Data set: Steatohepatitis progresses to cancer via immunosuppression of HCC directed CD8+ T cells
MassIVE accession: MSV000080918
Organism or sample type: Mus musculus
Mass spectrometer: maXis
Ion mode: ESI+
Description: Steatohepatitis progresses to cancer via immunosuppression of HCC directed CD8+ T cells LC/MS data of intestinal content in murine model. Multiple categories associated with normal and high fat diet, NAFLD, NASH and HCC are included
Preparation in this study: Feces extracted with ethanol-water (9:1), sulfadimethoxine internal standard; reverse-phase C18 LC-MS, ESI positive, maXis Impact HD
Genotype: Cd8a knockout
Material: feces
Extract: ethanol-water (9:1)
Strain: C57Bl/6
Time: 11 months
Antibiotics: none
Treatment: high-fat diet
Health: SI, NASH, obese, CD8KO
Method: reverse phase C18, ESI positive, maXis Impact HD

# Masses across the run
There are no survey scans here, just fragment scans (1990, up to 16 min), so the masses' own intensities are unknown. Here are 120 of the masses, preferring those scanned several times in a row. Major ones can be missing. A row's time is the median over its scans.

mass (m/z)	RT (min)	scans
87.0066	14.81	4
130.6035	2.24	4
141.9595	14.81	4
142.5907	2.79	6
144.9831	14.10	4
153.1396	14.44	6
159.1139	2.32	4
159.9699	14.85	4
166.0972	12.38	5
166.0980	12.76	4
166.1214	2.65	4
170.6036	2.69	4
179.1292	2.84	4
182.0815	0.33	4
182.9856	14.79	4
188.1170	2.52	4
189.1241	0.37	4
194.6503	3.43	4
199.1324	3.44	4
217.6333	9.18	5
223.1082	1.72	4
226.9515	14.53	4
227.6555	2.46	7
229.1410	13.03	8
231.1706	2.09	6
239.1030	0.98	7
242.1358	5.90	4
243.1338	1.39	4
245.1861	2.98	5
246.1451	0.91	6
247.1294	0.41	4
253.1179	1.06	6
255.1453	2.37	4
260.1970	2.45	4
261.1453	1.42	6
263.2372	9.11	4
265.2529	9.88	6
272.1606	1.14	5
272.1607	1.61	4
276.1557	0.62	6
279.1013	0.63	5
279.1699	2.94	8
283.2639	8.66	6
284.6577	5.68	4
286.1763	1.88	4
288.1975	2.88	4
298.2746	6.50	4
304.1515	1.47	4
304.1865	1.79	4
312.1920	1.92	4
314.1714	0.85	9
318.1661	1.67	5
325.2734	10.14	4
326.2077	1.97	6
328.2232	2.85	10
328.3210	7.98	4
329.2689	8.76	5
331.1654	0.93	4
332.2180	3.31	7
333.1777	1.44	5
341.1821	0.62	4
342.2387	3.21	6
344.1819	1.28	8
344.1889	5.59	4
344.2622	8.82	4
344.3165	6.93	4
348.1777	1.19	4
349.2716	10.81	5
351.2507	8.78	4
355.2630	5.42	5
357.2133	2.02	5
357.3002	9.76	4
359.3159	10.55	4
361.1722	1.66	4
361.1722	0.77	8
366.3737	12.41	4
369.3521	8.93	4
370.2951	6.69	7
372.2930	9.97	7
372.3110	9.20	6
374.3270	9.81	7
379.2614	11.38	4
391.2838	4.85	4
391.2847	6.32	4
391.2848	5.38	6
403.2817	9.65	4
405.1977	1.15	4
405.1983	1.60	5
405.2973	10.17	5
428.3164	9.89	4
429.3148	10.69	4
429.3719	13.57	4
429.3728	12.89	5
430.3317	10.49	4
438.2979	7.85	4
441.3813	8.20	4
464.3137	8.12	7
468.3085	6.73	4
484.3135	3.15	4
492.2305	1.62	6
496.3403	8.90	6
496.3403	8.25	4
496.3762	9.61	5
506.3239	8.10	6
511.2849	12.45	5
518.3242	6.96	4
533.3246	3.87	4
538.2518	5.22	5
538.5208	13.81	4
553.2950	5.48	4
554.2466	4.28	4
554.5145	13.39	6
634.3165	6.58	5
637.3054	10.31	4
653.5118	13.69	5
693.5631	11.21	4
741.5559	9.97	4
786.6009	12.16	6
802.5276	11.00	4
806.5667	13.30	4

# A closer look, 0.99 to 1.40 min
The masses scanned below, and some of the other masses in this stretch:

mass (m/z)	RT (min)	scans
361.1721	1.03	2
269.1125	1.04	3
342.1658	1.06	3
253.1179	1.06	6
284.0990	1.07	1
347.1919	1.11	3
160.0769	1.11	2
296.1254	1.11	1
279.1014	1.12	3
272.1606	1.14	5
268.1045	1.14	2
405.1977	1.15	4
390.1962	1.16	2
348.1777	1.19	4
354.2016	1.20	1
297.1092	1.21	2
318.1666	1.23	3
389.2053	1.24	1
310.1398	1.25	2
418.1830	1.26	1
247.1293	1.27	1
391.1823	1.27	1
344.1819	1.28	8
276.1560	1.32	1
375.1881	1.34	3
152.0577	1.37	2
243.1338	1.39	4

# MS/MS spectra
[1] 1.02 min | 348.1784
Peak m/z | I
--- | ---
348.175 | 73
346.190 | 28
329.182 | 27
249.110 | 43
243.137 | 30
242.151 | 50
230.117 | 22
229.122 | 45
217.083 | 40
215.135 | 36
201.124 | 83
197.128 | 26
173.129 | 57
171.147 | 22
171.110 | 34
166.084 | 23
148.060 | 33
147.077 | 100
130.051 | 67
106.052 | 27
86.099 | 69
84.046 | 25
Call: Small ions: 130.051 C5H8NO3+. Formula: undetermined. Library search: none.

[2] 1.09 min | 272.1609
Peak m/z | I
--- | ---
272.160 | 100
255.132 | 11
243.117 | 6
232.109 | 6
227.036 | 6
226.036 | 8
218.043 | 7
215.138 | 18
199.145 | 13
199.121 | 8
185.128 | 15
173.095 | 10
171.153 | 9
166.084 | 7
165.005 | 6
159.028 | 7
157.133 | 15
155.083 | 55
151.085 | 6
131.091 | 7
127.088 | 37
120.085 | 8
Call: C12H22N3O4+; most likely C12H21N3O4 as [M+H]+. No structure assigned.
Assigned peaks: 127.088 = C6H11N2O+ (C6H11NO3 lost); 155.083 = C7H11N2O2+ (C5H11NO2 lost); 159.028 = C4H5N3O4+•; 166.084 = C4H12N3O4+ (C8H10 lost); 173.095 = C10H11N3+•; 185.128 = C9H17N2O2+ (C3H5NO2 lost); 199.145 = C10H19N2O2+ (C2H3NO2 lost); 272.160 = C12H22N3O4+ (precursor)

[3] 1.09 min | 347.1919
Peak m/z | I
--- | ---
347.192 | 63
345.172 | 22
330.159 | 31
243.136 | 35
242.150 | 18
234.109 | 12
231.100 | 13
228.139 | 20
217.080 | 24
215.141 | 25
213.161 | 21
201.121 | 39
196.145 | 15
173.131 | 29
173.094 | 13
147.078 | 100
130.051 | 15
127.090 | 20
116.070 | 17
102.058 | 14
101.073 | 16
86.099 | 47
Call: Ion formula probably C14H27N4O6+. A better scan would help confirm this.
Assigned peaks: 130.051 = C5H8NO3+; 147.078 = C5H11N2O3+; 196.145 = C10H18N3O+ (C4H9NO5 lost); 213.161 = C11H21N2O2+ (C3H6N2O4 lost); 215.141 = C10H19N2O3+ (C4H8N2O3 lost); 228.139 = C13H16N4+•; 231.100 = C12H13N3O2+•; 234.109 = C8H16N3O5+ (C6H11NO lost); 242.150 = C11H20N3O3+ (C3H7NO3 lost); 243.136 = C11H19N2O4+ (C3H8N2O2 lost); 347.192 = C14H27N4O6+ (precursor)

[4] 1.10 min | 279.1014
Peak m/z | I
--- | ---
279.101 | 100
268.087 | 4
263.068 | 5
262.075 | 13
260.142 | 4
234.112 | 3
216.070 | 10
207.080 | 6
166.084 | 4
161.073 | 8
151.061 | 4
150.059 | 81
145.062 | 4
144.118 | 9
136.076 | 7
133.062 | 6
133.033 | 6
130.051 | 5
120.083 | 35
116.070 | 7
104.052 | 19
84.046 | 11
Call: [M+H]+ of C10H18N2O5S; a weak lead is gamma-Glutamylmethionine, CSCCC(NC(=O)CCC(N)C(=O)O)C(=O)O or something close to it. Class: Carboxylic acids and derivatives.
Assigned peaks: 130.051 = C5H8NO3+ (C5H11NO2S lost); 133.033 = C5H9O2S+ (C5H10N2O3 lost); 133.062 = C4H9N2O3+ (C6H10O2S lost); 136.076 = C8H10NO+; 145.062 = C5H9N2O3+ (C5H10O2S lost); 150.059 = C5H12NO2S+ (C5H7NO3 lost); 207.080 = C7H15N2O3S+ (C3H4O2 lost); 216.070 = C9H14NO3S+ (CH5NO2 lost); 262.075 = C10H16NO5S+ (NH3 lost); 279.101 = C10H19N2O5S+ (precursor)
Candidates for C10H18N2O5S [M+H]+, with the chance of each: gamma-Glutamylmethionine, CSCCC(NC(=O)CCC(N)C(=O)O)C(=O)O, p=0.45; CCOC(=O)C(CS)NC(=O)CCC(N)C(=O)O, p=0.04; not listed, p=0.51

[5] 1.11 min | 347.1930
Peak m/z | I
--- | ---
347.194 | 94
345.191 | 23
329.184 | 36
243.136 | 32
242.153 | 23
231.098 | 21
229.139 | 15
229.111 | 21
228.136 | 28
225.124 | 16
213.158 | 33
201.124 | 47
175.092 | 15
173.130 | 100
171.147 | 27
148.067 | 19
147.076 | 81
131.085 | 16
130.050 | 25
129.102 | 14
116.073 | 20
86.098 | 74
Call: Ion formula probably C14H27N4O6+. A better scan would help confirm this.

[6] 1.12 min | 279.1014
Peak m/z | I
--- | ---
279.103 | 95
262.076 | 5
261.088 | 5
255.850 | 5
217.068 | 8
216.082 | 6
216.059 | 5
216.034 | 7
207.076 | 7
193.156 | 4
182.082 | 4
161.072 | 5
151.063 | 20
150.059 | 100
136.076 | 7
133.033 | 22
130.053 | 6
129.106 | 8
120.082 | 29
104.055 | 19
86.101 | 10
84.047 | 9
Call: Likely gamma-Glutamylmethionine, CSCCC(NC(=O)CCC(N)C(=O)O)C(=O)O (C10H18N2O5S, [M+H]+). Class: Carboxylic acids and derivatives.
Assigned peaks: 120.082 = C8H10N+; 133.033 = C5H9O2S+ (*C(CCSC)C(=O)O); 136.076 = C8H10NO+; 150.059 = C5H12NO2S+ (*NC(CCSC)C(=O)O); 161.072 = C9H9N2O+; 182.082 = C9H12NO3+; 207.076 = C10H11N2O3+; 216.034 = C8H10NO4S+; 262.076 = C10H16NO5S+ (NH3 lost); 279.103 = C10H19N2O5S+ (precursor)
Candidates for C10H18N2O5S [M+H]+, with the chance of each: gamma-Glutamylmethionine, CSCCC(NC(=O)CCC(N)C(=O)O)C(=O)O, p=0.79; not listed, p=0.21

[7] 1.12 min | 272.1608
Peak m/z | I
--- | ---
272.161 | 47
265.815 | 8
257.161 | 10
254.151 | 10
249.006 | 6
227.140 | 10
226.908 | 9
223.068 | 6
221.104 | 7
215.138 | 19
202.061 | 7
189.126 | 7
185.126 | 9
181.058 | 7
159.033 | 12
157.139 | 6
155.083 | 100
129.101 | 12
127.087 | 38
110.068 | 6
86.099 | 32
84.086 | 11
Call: C12H22N3O4+; most likely C12H21N3O4 as [M+H]+. No structure assigned.
Assigned peaks: 127.087 = C6H11N2O+ (C6H11NO3 lost); 155.083 = C7H11N2O2+ (C5H11NO2 lost); 227.140 = C11H19N2O3+ (CH3NO lost); 254.151 = C12H20N3O3+ (H2O lost); 272.161 = C12H22N3O4+ (precursor)

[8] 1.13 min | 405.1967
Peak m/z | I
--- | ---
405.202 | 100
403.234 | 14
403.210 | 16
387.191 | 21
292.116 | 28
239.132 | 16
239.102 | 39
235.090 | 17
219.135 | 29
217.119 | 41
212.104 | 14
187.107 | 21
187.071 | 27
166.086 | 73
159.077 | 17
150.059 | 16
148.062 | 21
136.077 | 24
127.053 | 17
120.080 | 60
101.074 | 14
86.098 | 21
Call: Small ions: 159.077 C6H11N2O3+. Formula: undetermined. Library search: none.

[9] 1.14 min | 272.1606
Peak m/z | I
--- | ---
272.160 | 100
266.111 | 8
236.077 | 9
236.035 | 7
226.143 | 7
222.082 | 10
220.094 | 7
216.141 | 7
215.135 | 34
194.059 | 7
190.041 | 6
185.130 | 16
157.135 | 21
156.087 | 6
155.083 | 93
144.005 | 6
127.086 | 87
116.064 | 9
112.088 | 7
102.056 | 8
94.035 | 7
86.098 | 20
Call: [M+H]+ of C12H21N3O4; a weak lead is Gly-Pro-Val, CC(C)C(NC(=O)C1CCCN1C(=O)CN)C(=O)O or something close to it.
Assigned peaks: 102.056 = C4H8NO2+ (C8H14N2O2 lost); 112.088 = C5H10N3+ (C7H12O4 lost); 127.086 = C6H11N2O+ (C6H11NO3 lost); 144.005 = C3H2N3O4+ (C9H20 lost); 155.083 = C7H11N2O2+ (C5H11NO2 lost); 185.130 = C9H17N2O2+ (C3H5NO2 lost); 272.160 = C12H22N3O4+ (precursor)

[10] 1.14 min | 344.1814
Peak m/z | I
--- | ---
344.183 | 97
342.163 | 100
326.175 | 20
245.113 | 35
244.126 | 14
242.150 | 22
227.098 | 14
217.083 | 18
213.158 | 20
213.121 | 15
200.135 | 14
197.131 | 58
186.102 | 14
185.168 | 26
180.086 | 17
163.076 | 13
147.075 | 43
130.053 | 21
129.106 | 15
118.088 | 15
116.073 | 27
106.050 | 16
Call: Ion formula probably C15H26N3O6+. This spectrum alone may not be enough to confirm it.

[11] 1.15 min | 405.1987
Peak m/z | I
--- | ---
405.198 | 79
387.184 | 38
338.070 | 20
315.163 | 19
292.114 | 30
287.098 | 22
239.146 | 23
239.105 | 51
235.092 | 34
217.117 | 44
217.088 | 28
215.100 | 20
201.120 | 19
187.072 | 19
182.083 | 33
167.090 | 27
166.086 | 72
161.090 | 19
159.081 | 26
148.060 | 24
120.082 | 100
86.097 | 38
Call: Small ions: 120.082 C8H10N+, 86.097 C5H12N+. Often a marker: 120.082 (phenylalanine immonium), 86.097 (leucine or isoleucine immonium); isomers are possible. Formula: undetermined. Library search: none.

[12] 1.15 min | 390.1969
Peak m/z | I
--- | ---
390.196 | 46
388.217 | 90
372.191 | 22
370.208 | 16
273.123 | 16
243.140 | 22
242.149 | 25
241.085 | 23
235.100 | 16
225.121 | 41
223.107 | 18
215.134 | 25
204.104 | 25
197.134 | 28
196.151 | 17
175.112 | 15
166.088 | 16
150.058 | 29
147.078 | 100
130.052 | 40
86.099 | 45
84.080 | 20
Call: Small ions: 84.080 C5H10N+. Often a marker: 84.080 (lysine or pipecolate immonium); isomers are possible. Formula: undetermined. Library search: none.

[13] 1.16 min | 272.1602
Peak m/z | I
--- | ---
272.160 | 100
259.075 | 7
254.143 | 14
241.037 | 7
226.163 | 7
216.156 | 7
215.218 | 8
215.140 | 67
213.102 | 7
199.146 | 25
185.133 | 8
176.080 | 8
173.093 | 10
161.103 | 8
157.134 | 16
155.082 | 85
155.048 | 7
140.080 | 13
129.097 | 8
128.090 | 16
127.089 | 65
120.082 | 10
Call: Ion formula probably C12H22N3O4+.
Assigned peaks: 120.082 = C8H10N+ (C4H12N2O4 lost); 155.082 = C7H11N2O2+ (C5H11NO2 lost); 157.134 = C8H17N2O+ (C4H5NO3 lost); 173.093 = C7H13N2O3+ (C5H9NO lost); 199.146 = C10H19N2O2+ (C2H3NO2 lost); 215.140 = C10H19N2O3+ (C2H3NO lost); 272.160 = C12H22N3O4+ (precursor)

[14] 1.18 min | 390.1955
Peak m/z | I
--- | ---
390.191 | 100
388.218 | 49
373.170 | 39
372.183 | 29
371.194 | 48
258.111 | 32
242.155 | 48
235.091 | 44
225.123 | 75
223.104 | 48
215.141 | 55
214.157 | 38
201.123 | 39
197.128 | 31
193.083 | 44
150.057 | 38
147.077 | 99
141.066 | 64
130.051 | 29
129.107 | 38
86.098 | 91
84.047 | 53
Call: Precursor loses NH3 to 373.170. Small ions: 147.077 C5H11N2O3+, 141.066 C6H9N2O2+, 130.051 C5H8NO3+. Formula: undetermined. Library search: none.

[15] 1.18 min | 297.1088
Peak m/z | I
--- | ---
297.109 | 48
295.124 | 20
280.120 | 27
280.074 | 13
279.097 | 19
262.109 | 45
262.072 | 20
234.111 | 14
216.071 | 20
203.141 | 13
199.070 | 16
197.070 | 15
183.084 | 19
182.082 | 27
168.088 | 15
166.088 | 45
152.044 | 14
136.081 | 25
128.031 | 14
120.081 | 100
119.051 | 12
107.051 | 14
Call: Precursor loses H2O + NH3 to 262.072. Small ions: 166.088 C9H12NO2+, 120.081 C8H10N+. Often a marker: 120.081 (phenylalanine immonium); isomers are possible. Formula: undetermined. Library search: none.

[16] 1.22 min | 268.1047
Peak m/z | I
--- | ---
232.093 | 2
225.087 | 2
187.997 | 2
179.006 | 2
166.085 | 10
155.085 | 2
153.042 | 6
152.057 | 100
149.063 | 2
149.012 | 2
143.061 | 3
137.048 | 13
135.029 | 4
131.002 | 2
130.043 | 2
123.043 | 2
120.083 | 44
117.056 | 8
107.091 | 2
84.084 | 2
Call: Tentatively 2'-Deoxyguanosine, N=c1nc(O)c2ncn(C3CC(O)C(CO)O3)c2[nH]1 (C10H13N5O4, [M+H]+). Class: Purine nucleosides.
Assigned peaks: 137.048 = C7H7NO2+•; 152.057 = C5H6N5O+ (C5H8O3 lost); 153.042 = C5H5N4O2+ (C5H9NO2 lost); 166.085 = C7H10N4O+•
Candidates for C10H13N5O4 [M+H]+, with the chance of each: 2'-Deoxyguanosine, N=c1nc(O)c2ncn(C3CC(O)C(CO)O3)c2[nH]1, p=0.55; Nc1nc(=O)c2ncn(C3OC(CO)CC3O)c2[nH]1, p=0.04; not listed, p=0.41

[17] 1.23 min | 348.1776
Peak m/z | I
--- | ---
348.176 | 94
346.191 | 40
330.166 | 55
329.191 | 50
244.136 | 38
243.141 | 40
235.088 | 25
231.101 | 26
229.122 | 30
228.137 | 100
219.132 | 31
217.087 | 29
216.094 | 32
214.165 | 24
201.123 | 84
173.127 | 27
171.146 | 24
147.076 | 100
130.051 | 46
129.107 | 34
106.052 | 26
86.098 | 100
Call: Small ions: 147.076 C5H11N2O3+, 130.051 C5H8NO3+. Formula: undetermined. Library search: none.

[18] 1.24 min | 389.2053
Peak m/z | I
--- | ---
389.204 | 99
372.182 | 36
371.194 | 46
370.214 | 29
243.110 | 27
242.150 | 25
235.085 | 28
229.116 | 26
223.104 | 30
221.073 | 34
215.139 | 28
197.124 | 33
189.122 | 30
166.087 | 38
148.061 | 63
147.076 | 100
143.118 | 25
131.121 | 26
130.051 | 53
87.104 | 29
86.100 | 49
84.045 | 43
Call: Ion formula probably C16H29N4O7+. A better scan would help confirm this.
Assigned peaks: 84.045 = C4H6NO+; 130.051 = C5H8NO3+; 143.118 = C7H15N2O+; 147.076 = C5H11N2O3+; 148.061 = C5H10NO4+; 166.087 = C9H12NO2+; 215.139 = C10H19N2O3+ (C6H10N2O4 lost); 223.104 = C6H15N4O5+ (C10H14O2 lost); 229.116 = C5H17N4O6+ (C11H12O lost); 242.150 = C11H20N3O3+ (C5H9NO4 lost); 243.110 = C9H15N4O4+ (C7H14O3 lost); 371.194 = C16H27N4O6+ (H2O lost)
Candidates for C16H28N4O7 [M+H]+, with the chance of each: Leu-Glu-Gln, CC(C)CC(N)C(=O)NC(CCC(=O)O)C(=O)NC(CCC(N)=O)C(=O)O, p=0.08; Ile-Glu-Gln, CCC(C)C(N)C(=O)NC(CCC(=O)O)C(=O)NC(CCC(N)=O)C(=O)O, p=0.08; not listed, p=0.84

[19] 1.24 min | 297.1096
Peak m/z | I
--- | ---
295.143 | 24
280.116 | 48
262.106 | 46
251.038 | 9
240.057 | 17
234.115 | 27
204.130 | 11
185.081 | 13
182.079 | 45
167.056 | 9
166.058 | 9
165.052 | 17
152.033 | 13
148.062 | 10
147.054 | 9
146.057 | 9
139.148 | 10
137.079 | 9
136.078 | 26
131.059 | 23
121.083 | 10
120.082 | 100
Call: Small ions: 139.148 C10H19+, 120.082 C8H10N+. Often a marker: 120.082 (phenylalanine immonium); isomers are possible. Formula: undetermined. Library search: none.

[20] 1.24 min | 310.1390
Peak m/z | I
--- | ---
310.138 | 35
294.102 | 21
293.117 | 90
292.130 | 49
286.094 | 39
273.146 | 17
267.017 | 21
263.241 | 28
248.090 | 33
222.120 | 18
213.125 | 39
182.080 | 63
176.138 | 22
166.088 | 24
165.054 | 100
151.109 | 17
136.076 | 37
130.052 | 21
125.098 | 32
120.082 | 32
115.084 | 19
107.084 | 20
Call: Composition C14H20N3O5+; not identified further. A better scan would help confirm this.

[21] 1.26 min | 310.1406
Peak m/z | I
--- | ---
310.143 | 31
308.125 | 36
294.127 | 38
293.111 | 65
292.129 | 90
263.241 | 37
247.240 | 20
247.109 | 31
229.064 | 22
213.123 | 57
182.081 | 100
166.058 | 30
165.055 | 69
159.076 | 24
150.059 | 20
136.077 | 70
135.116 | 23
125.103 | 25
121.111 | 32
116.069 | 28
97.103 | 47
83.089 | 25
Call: C14H20N3O5+; most likely C14H19N3O5 as [M+H]+. No structure assigned.

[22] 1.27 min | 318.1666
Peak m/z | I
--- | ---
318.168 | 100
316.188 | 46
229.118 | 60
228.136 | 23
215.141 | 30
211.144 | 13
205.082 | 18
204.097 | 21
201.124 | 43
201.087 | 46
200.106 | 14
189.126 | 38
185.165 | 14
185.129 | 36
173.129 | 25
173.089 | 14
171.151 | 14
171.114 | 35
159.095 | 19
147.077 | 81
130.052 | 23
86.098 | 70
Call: C13H24N3O6+; most likely C13H23N3O6 as [M+H]+. No structure assigned. A better scan would help confirm this.
Assigned peaks: 147.077 = C5H11N2O3+ (C8H13NO3 lost); 171.114 = C8H15N2O2+ (C5H9NO4 lost); 173.129 = C8H17N2O2+ (C5H7NO4 lost); 185.129 = C9H17N2O2+ (C4H7NO4 lost); 185.165 = C10H21N2O+ (C3H3NO5 lost); 189.126 = C11H15N3+•; 201.087 = C8H13N2O4+ (C5H11NO2 lost); 201.124 = C9H17N2O3+ (C4H7NO3 lost); 205.082 = C7H13N2O5+ (C6H11NO lost); 211.144 = C11H19N2O2+ (C2H5NO4 lost); 215.141 = C10H19N2O3+ (C3H5NO3 lost); 228.136 = C10H18N3O3+ (C3H6O3 lost); 318.168 = C13H24N3O6+ (precursor)

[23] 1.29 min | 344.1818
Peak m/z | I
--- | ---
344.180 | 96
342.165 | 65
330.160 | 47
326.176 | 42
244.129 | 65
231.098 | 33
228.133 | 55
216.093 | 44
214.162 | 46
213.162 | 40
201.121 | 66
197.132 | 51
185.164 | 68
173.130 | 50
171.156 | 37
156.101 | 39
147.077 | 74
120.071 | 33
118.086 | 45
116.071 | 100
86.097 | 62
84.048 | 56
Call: Small ions: 147.077 C5H11N2O3+, 118.086 C5H12NO2+, 116.071 C5H10NO2+, 86.097 C5H12N+. Often a marker: 86.097 (leucine or isoleucine immonium); isomers are possible. Formula: undetermined. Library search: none.

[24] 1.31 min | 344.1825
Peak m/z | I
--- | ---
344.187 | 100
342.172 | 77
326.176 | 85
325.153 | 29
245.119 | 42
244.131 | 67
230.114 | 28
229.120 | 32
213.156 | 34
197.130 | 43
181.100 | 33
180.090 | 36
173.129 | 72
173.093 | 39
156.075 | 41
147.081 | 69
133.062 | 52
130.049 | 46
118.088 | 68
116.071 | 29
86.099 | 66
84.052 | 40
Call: Small ions: 116.071 C5H10NO2+. Formula: undetermined. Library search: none.

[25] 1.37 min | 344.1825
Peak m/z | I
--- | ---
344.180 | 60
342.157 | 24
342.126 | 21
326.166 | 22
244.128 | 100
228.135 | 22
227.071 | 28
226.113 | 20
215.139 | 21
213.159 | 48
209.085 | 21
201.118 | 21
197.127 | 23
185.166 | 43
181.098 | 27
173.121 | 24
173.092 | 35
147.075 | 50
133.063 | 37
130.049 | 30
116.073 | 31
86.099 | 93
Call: Small ions: 173.092 C7H13N2O3+. Formula: undetermined. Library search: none.

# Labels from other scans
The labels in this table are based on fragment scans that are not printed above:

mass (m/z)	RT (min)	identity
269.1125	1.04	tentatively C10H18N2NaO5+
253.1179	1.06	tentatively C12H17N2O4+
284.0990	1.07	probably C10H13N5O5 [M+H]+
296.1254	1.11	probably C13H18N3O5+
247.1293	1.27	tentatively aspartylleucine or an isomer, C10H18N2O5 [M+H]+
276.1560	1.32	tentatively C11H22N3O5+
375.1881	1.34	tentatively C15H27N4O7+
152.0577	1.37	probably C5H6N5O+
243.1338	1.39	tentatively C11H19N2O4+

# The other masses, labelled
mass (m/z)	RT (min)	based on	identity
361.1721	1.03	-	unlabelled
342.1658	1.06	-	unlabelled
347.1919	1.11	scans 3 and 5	tentatively C14H27N4O6+
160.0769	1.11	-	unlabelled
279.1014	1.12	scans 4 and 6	likely gamma-Glutamylmethionine, C10H18N2O5S [M+H]+
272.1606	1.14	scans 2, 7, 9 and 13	tentatively Gly-Pro-Val or an isomer, C12H21N3O4 [M+H]+
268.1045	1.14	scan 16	tentatively 2'-Deoxyguanosine, C10H13N5O4 [M+H]+
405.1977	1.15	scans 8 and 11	unlabelled
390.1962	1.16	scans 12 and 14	unlabelled
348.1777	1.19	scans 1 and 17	unlabelled
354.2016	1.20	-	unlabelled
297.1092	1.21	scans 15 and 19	unlabelled
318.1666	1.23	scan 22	probably C13H23N3O6 [M+H]+
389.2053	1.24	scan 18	tentatively C16H29N4O7+
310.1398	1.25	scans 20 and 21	probably C14H19N3O5 [M+H]+
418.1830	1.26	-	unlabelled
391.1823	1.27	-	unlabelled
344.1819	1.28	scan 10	tentatively C15H26N3O6+